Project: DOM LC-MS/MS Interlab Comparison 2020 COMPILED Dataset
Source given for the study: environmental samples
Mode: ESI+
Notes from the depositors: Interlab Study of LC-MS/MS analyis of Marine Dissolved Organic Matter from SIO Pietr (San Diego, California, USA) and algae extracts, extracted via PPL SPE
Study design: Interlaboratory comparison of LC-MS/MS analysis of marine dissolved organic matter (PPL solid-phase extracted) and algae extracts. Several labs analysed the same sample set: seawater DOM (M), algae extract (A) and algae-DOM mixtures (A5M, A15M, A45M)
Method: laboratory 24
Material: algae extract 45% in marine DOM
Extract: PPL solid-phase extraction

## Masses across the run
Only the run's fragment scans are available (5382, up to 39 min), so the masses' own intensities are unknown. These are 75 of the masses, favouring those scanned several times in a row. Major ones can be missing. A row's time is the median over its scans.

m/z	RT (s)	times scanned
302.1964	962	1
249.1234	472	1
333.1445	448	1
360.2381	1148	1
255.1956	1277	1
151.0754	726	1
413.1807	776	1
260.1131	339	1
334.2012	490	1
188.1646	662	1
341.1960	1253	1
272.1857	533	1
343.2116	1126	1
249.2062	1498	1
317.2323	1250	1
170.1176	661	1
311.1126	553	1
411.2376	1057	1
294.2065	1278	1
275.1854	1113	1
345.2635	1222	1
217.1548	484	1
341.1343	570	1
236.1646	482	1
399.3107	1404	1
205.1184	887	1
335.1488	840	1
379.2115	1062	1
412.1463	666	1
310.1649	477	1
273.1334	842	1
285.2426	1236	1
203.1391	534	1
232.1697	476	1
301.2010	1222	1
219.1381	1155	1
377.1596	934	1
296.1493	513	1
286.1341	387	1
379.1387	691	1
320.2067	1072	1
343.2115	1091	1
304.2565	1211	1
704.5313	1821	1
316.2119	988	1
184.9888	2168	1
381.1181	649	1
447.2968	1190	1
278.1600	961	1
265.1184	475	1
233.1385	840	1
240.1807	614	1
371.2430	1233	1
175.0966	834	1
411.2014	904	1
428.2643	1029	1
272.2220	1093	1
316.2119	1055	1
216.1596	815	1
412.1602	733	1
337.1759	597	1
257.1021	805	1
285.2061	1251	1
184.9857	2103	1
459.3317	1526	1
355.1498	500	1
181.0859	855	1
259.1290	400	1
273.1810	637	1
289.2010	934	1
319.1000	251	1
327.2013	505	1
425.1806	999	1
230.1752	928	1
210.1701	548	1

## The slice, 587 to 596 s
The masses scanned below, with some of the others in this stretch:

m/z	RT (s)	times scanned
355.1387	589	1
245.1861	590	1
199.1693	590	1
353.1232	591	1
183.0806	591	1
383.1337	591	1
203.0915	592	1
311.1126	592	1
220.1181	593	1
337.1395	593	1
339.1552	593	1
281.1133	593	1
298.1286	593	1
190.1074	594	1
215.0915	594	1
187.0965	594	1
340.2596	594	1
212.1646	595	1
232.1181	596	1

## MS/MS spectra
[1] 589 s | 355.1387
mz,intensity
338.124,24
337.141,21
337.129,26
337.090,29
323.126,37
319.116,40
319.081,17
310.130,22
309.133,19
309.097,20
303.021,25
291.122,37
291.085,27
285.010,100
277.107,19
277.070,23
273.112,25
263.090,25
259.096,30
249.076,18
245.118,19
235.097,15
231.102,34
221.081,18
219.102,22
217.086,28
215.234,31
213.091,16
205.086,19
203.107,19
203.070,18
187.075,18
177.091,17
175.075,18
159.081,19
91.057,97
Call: Ion formula probably C17H23O8+. This ion alone may not settle the call.

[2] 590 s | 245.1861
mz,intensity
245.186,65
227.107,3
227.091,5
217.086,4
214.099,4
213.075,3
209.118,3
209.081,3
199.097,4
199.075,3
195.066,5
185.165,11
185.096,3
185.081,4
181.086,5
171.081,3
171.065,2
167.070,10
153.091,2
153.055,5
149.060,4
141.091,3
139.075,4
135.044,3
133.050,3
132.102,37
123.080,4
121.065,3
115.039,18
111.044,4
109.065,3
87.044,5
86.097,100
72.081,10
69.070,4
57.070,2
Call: C12H25N2O3+; most likely C12H24N2O3 as [M+H]+. No structure assigned. Confidence 0.88. Likely class: Carboxylic acids and derivatives.
Structure candidates for C12H24N2O3 [M+H]+, most likely first:
- H-Leu-Ile-OH, CCC(C)C(NC(=O)C(N)CC(C)C)C(=O)O 0.13
- not listed 0.87
Peaks:
- 69.070 = C5H9+ (loss of C7H16N2O3)
- 72.081 = C4H10N+ (loss of C8H15NO3)
- 86.097 = C5H12N+ (loss of C7H13NO3)
- 87.044 = C4H7O2+ (loss of C8H18N2O)
- 111.044 = C6H7O2+
- 115.039 = C5H7O3+ (loss of C7H18N2)
- 132.102 = C6H14NO2+ (loss of C6H11NO)
- 185.165 = C10H21N2O+ (loss of C2H4O2)
- 245.186 = C12H25N2O3+ precursor

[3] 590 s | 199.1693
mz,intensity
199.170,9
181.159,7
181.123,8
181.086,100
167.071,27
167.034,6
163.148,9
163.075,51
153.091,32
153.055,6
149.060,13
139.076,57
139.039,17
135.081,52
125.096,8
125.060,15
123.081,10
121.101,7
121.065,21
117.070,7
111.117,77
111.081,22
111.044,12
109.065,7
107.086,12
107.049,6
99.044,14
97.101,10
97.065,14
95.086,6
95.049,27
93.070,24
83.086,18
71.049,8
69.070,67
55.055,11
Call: The ion is C12H23O2+. Much of the strong signal is not assigned to this ion.

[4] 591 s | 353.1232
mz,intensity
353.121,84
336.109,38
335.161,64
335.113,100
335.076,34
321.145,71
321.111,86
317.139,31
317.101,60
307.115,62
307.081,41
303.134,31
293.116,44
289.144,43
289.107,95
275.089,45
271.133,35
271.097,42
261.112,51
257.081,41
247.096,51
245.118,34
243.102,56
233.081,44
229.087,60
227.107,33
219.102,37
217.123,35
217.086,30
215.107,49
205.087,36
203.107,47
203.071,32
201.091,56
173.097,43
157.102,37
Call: C17H21O8+; most likely C17H20O8 as [M+H]+. No structure assigned. Confidence 0.91.
Peaks:
- 157.102 = C12H13+ (loss of C5H8O8)
- 173.097 = C12H13O+ (loss of C5H8O7)
- 201.091 = C13H13O2+ (loss of C4H8O6)
- 203.071 = C12H11O3+ (loss of C5H10O5)
- 203.107 = C13H15O2+ (loss of C4H6O6)
- 205.087 = C12H13O3+ (loss of C5H8O5)
- 215.107 = C14H15O2+ (loss of C3H6O6)
- 217.086 = C13H13O3+ (loss of C4H8O5)
- 217.123 = C14H17O2+ (loss of C3H4O6)
- 219.102 = C13H15O3+ (loss of C4H6O5)
- 227.107 = C15H15O2+ (loss of C2H6O6)
- 229.087 = C14H13O3+ (loss of C3H8O5)
- 233.081 = C13H13O4+ (loss of C4H8O4)
- 243.102 = C15H15O3+ (loss of C2H6O5)
- 245.118 = C15H17O3+ (loss of C2H4O5)
- 247.096 = C14H15O4+ (loss of C3H6O4)
- 257.081 = C15H13O4+
- 261.112 = C15H17O4+ (loss of C2H4O4)
- 271.097 = C16H15O4+
- 289.107 = C16H17O5+ (loss of CH2O2 + H2O)
- 307.081 = C15H15O7+ (loss of C2H6O)
- 335.113 = C17H19O7+ (loss of H2O)
- 353.121 = C17H21O8+ precursor

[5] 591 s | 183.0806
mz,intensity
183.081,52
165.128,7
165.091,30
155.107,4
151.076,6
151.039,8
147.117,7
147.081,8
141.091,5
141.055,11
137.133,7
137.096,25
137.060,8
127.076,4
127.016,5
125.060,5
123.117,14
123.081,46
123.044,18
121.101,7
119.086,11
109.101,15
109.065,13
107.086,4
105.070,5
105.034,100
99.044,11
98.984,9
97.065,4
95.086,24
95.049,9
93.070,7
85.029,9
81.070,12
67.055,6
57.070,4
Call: [M+H]+ of C13H10O; a weak lead is Benzophenone, O=C(c1ccccc1)c1ccccc1 or something close to it.

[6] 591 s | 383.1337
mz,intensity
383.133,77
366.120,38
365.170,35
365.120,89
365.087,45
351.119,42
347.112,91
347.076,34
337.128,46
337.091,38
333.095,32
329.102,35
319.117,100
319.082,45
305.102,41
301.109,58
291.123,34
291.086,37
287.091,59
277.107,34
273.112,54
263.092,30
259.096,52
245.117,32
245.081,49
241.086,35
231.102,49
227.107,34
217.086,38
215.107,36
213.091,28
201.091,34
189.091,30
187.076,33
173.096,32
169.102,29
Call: C18H23O9+; most likely C18H22O9 as [M+H]+. No structure assigned. Confidence 0.94.
Peaks:
- 169.102 = C13H13+
- 173.096 = C12H13O+
- 187.076 = C12H11O2+ (loss of C6H12O7)
- 189.091 = C12H13O2+ (loss of C6H10O7)
- 201.091 = C13H13O2+ (loss of C5H10O7)
- 213.091 = C14H13O2+ (loss of C4H10O7)
- 215.107 = C14H15O2+ (loss of C4H8O7)
- 217.086 = C13H13O3+ (loss of C5H10O6)
- 227.107 = C15H15O2+ (loss of C3H8O7)
- 231.102 = C14H15O3+ (loss of C4H8O6)
- 241.086 = C15H13O3+
- 245.081 = C14H13O4+ (loss of C4H10O5)
- 245.117 = C15H17O3+ (loss of C3H6O6)
- 259.096 = C15H15O4+ (loss of C3H8O5)
- 263.092 = C14H15O5+ (loss of C4H8O4)
- 273.112 = C16H17O4+ (loss of C2H6O5)
- 277.107 = C15H17O5+ (loss of C3H6O4)
- 287.091 = C16H15O5+
- 291.086 = C15H15O6+ (loss of C3H8O3)
- 291.123 = C16H19O5+ (loss of C2H4O4)
- 305.102 = C16H17O6+ (loss of C2H6O3)
- 319.082 = C16H15O7+
- 329.102 = C18H17O6+ (loss of 3 H2O)
- 337.128 = C17H21O7+ (loss of CH2O2)
- 383.133 = C18H23O9+ precursor

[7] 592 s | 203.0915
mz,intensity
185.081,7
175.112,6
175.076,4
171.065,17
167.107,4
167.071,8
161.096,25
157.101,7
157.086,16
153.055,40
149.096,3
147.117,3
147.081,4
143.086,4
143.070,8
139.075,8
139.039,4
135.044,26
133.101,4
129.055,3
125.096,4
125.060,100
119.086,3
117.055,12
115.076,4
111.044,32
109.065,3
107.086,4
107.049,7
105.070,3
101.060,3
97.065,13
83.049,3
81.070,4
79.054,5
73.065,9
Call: The ion is C9H15O5+. Confidence 1.00.
Peaks:
- 73.065 = C4H9O+ (loss of C5H6O4)
- 79.054 = C6H7+ (loss of C3H8O5)
- 81.070 = C6H9+ (loss of C3H6O5)
- 97.065 = C6H9O+ (loss of C3H6O4)
- 107.049 = C7H7O+
- 111.044 = C6H7O2+ (loss of C3H8O3)
- 115.076 = C6H11O2+ (loss of C3H4O3)
- 117.055 = C5H9O3+ (loss of C4H6O2)
- 125.060 = C7H9O2+ (loss of C2H6O3)
- 125.096 = C8H13O+ (loss of CH2O4)
- 135.044 = C8H7O2+
- 139.075 = C8H11O2+ (loss of CH2O2 + H2O)
- 143.070 = C7H11O3+ (loss of C2H4O2)
- 153.055 = C8H9O3+
- 157.086 = C8H13O3+ (loss of CH2O2)
- 167.071 = C9H11O3+ (loss of 2 H2O)
- 171.065 = C8H11O4+ (loss of CH4O)
- 185.081 = C9H13O4+ (loss of H2O)

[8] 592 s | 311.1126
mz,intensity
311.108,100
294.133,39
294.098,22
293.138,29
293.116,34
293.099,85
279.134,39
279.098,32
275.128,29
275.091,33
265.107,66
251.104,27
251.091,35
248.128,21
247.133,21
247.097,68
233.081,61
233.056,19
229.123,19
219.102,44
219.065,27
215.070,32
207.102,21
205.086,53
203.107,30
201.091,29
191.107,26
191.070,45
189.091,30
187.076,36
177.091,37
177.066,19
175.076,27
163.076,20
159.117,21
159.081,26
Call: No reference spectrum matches. No formula scored well. Mass differences fit 2 H2O to 275.091, CH2O2 to 265.107, C2H4O2 to 251.091, CH2O2 + H2O to 247.097.

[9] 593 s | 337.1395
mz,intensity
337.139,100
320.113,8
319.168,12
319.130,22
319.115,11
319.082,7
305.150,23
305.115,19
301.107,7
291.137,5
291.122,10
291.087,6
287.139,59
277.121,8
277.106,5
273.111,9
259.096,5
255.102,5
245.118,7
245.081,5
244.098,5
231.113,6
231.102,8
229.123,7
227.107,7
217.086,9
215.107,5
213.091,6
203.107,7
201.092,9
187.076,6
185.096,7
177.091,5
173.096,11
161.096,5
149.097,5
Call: Ion formula probably C16H21N2O6+.

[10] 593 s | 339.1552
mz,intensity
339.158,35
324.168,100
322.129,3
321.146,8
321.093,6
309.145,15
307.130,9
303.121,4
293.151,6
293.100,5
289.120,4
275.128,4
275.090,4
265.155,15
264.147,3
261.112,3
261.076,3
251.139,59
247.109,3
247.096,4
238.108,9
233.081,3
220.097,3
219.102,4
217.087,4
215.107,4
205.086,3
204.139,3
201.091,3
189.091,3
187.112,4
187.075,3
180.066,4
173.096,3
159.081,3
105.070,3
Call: Ion formula probably C16H23N2O6+.

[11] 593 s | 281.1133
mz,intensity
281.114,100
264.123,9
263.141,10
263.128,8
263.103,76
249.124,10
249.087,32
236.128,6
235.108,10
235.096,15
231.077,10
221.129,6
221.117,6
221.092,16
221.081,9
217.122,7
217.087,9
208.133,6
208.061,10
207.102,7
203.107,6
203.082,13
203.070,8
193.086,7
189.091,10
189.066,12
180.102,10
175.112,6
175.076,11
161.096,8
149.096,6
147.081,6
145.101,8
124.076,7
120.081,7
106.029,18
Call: The ion is C13H17N2O5+. Confidence 1.00.
Peaks:
- 106.029 = C6H4NO+ (loss of C7H13NO4)
- 120.081 = C8H10N+ (loss of C5H7NO5)
- 124.076 = C7H10NO+ (loss of C6H7NO4)
- 145.101 = C11H13+ (loss of C2H4N2O5)
- 147.081 = C10H11O+ (loss of C3H6N2O4)
- 149.096 = C10H13O+ (loss of C3H4N2O4)
- 161.096 = C11H13O+ (loss of C2H4N2O4)
- 175.076 = C11H11O2+ (loss of C2H6N2O3)
- 175.112 = C12H15O+ (loss of CH2N2O4)
- 180.102 = C10H14NO2+ (loss of C3H3NO3)
- 189.066 = C10H9N2O2+ (loss of C3H8O3)
- 189.091 = C12H13O2+ (loss of CH4N2O3)
- 193.086 = C11H13O3+ (loss of C2H4N2O2)
- 203.070 = C12H11O3+ (loss of CH6N2O2)
- 203.082 = C11H11N2O2+ (loss of C2H6O3)
- 207.102 = C12H15O3+ (loss of CH2N2O2)
- 208.061 = C10H10NO4+ (loss of C3H7NO)
- 221.081 = C12H13O4+ (loss of CH4N2O)
- 221.092 = C11H13N2O3+ (loss of C2H4O2)
- 231.077 = C12H11N2O3+
- 235.108 = C12H15N2O3+ (loss of CH2O2)
- 249.087 = C12H13N2O4+ (loss of CH4O)
- 263.103 = C13H15N2O4+ (loss of H2O)
- 281.114 = C13H17N2O5+ precursor

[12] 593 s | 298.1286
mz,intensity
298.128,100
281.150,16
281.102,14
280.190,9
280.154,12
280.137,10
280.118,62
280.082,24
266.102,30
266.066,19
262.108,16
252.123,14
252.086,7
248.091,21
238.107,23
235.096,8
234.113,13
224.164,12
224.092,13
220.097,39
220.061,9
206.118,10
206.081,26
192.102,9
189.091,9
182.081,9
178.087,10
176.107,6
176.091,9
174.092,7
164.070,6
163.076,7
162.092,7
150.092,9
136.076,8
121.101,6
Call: The ion is C14H20NO6+. Confidence 0.99.
Peaks:
- 121.101 = C9H13+ (loss of C5H7NO6)
- 136.076 = C8H10NO+ (loss of C6H10O5)
- 150.092 = C9H12NO+ (loss of C5H8O5)
- 162.092 = C10H12NO+ (loss of C4H8O5)
- 163.076 = C10H11O2+ (loss of C4H9NO4)
- 164.070 = C9H10NO2+ (loss of C5H10O4)
- 174.092 = C11H12NO+ (loss of C3H8O5)
- 176.107 = C11H14NO+ (loss of C3H6O5)
- 178.087 = C10H12NO2+ (loss of C4H8O4)
- 182.081 = C9H12NO3+ (loss of C5H8O3)
- 189.091 = C12H13O2+ (loss of C2H7NO4)
- 192.102 = C11H14NO2+ (loss of C3H6O4)
- 206.081 = C11H12NO3+ (loss of C3H8O3)
- 206.118 = C12H16NO2+ (loss of C2H4O4)
- 220.061 = C11H10NO4+
- 220.097 = C12H14NO3+ (loss of C2H6O3)
- 224.092 = C11H14NO4+ (loss of C3H6O2)
- 234.113 = C13H16NO3+ (loss of CH2O2 + H2O)
- 235.096 = C13H15O4+ (loss of CH5NO2)
- 238.107 = C12H16NO4+ (loss of C2H4O2)
- 248.091 = C13H14NO4+
- 252.123 = C13H18NO4+ (loss of CH2O2)
- 262.108 = C14H16NO4+ (loss of 2 H2O)
- 266.102 = C13H16NO5+ (loss of CH4O)
- 280.118 = C14H18NO5+ (loss of H2O)
- 281.102 = C14H17O6+ (loss of NH3)
- 298.128 = C14H20NO6+ precursor

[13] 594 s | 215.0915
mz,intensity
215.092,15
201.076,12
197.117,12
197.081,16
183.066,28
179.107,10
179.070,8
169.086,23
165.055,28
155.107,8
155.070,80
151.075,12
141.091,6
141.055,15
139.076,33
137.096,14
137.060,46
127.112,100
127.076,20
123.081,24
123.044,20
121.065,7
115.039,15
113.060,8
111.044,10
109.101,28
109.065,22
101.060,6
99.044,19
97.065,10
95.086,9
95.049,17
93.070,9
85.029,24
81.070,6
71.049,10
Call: The ion is C10H15O5+. Confidence 1.00.
Peaks:
- 71.049 = C4H7O+ (loss of C6H8O4)
- 81.070 = C6H9+ (loss of C4H6O5)
- 85.029 = C4H5O2+ (loss of C6H10O3)
- 93.070 = C7H9+ (loss of C3H6O5)
- 95.049 = C6H7O+ (loss of C4H8O4)
- 95.086 = C7H11+ (loss of C3H4O5)
- 97.065 = C6H9O+ (loss of C4H6O4)
- 99.044 = C5H7O2+ (loss of C5H8O3)
- 101.060 = C5H9O2+ (loss of C5H6O3)
- 109.065 = C7H9O+ (loss of C3H6O4)
- 109.101 = C8H13+ (loss of C2H2O5)
- 111.044 = C6H7O2+ (loss of C4H8O3)
- 113.060 = C6H9O2+ (loss of C4H6O3)
- 115.039 = C5H7O3+ (loss of C5H8O2)
- 121.065 = C8H9O+ (loss of C2H6O4)
- 123.044 = C7H7O2+ (loss of C3H8O3)
- 123.081 = C8H11O+ (loss of C2H4O4)
- 127.076 = C7H11O2+ (loss of C3H4O3)
- 127.112 = C8H15O+ (loss of C2O4)
- 137.060 = C8H9O2+ (loss of C2H6O3)
- 137.096 = C9H13O+ (loss of CH2O4)
- 139.076 = C8H11O2+ (loss of C2H4O3)
- 141.055 = C7H9O3+ (loss of C3H6O2)
- 141.091 = C8H13O2+ (loss of C2H2O3)
- 151.075 = C9H11O2+ (loss of CH2O2 + H2O)
- 155.070 = C8H11O3+ (loss of C2H4O2)
- 165.055 = C9H9O3+
- 169.086 = C9H13O3+ (loss of CH2O2)
- 179.070 = C10H11O3+ (loss of 2 H2O)
- 183.066 = C9H11O4+ (loss of CH4O)
- 197.081 = C10H13O4+ (loss of H2O)
- 201.076 = C9H13O5+ (loss of CH2)
- 215.092 = C10H15O5+ precursor

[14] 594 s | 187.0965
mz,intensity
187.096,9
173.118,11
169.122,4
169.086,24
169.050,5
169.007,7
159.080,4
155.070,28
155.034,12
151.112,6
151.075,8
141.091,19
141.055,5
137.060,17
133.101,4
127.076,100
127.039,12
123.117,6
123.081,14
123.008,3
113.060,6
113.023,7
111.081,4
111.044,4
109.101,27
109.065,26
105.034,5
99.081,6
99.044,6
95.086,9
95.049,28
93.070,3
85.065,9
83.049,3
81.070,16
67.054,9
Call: The ion is C9H15O4+. Confidence 1.00.
Peaks:
- 67.054 = C5H7+ (loss of C4H8O4)
- 81.070 = C6H9+ (loss of C3H6O4)
- 85.065 = C5H9O+ (loss of C4H6O3)
- 95.049 = C6H7O+ (loss of C3H8O3)
- 95.086 = C7H11+ (loss of C2H4O4)
- 99.044 = C5H7O2+ (loss of C4H8O2)
- 99.081 = C6H11O+ (loss of C3H4O3)
- 105.034 = C7H5O+
- 109.065 = C7H9O+ (loss of C2H6O3)
- 109.101 = C8H13+ (loss of CH2O4)
- 111.044 = C6H7O2+ (loss of C3H8O2)
- 111.081 = C7H11O+ (loss of C2H4O3)
- 113.023 = C5H5O3+ (loss of C4H10O)
- 113.060 = C6H9O2+ (loss of C3H6O2)
- 123.081 = C8H11O+ (loss of CH2O2 + H2O)
- 127.039 = C6H7O3+ (loss of C3H8O)
- 127.076 = C7H11O2+ (loss of C2H4O2)
- 137.060 = C8H9O2+
- 141.055 = C7H9O3+ (loss of C2H6O)
- 141.091 = C8H13O2+ (loss of CH2O2)
- 151.075 = C9H11O2+ (loss of 2 H2O)
- 155.070 = C8H11O3+ (loss of CH4O)
- 169.086 = C9H13O3+ (loss of H2O)
- 187.096 = C9H15O4+ precursor

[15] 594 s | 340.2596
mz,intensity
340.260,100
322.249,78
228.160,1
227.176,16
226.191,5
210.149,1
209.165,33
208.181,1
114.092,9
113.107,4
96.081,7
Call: [M+H]+ of C18H33N3O3, probably O=C1CCCCCNC(=O)CCCCCNC(=O)CCCCCN1. Confidence 0.74. Likely class: Lactams.
Structure candidates for C18H33N3O3 [M+H]+, most likely first:
- O=C1CCCCCNC(=O)CCCCCNC(=O)CCCCCN1 0.74
- not listed 0.26
Peaks:
- 96.081 = C6H10N+
- 113.107 = C6H13N2+
- 114.092 = C6H12NO+
- 209.165 = C12H21N2O+ (loss of C6H13NO2)
- 226.191 = C12H24N3O+ (loss of C6H10O2)
- 227.176 = C12H23N2O2+ (loss of C6H11NO)
- 322.249 = C18H32N3O2+ (loss of H2O)
- 340.260 = C18H34N3O3+ precursor

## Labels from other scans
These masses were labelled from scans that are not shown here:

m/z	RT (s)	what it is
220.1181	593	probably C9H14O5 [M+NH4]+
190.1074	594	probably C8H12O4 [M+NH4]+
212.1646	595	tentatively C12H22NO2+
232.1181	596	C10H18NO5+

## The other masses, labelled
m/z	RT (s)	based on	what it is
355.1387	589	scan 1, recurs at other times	tentatively C17H23O8+ (perhaps background, or a peak's tail)
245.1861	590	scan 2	probably C12H24N2O3 [M+H]+
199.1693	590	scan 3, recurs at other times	probably C12H23O2+ (the spectrum may be mixed) (perhaps background, or a peak's tail)
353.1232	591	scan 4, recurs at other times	probably C17H20O8 [M+H]+ (perhaps background, or a peak's tail)
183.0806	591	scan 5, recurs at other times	tentatively Benzophenone or an isomer, C13H10O [M+H]+, usually a lab contaminant (perhaps background, or a peak's tail)
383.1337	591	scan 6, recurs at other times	probably C18H22O9 [M+H]+ (perhaps background, or a peak's tail)
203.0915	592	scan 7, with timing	probably [M+H]+ of the molecule that gives 220.1181 (C9H14O5)
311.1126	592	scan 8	unknown
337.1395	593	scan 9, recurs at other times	tentatively C16H21N2O6+ (perhaps background, or a peak's tail)
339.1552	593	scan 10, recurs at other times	tentatively C16H23N2O6+ (perhaps background, or a peak's tail)
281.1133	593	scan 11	C13H17N2O5+
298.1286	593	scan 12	C14H20NO6+
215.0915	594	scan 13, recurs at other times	C10H15O5+ (perhaps background, or a peak's tail)
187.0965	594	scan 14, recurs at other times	C9H15O4+ (perhaps background, or a peak's tail)
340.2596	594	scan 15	likely O=C1CCCCCNC(=O)CCCCCNC(=O)CCCCCN1, C18H33N3O3 [M+H]+, usually a lab contaminant

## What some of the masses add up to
- At 593 s, 2 masses probably come from one molecule, C9H14O5: 220.1181 [M+NH4]+ and 203.0915 [M+H]+.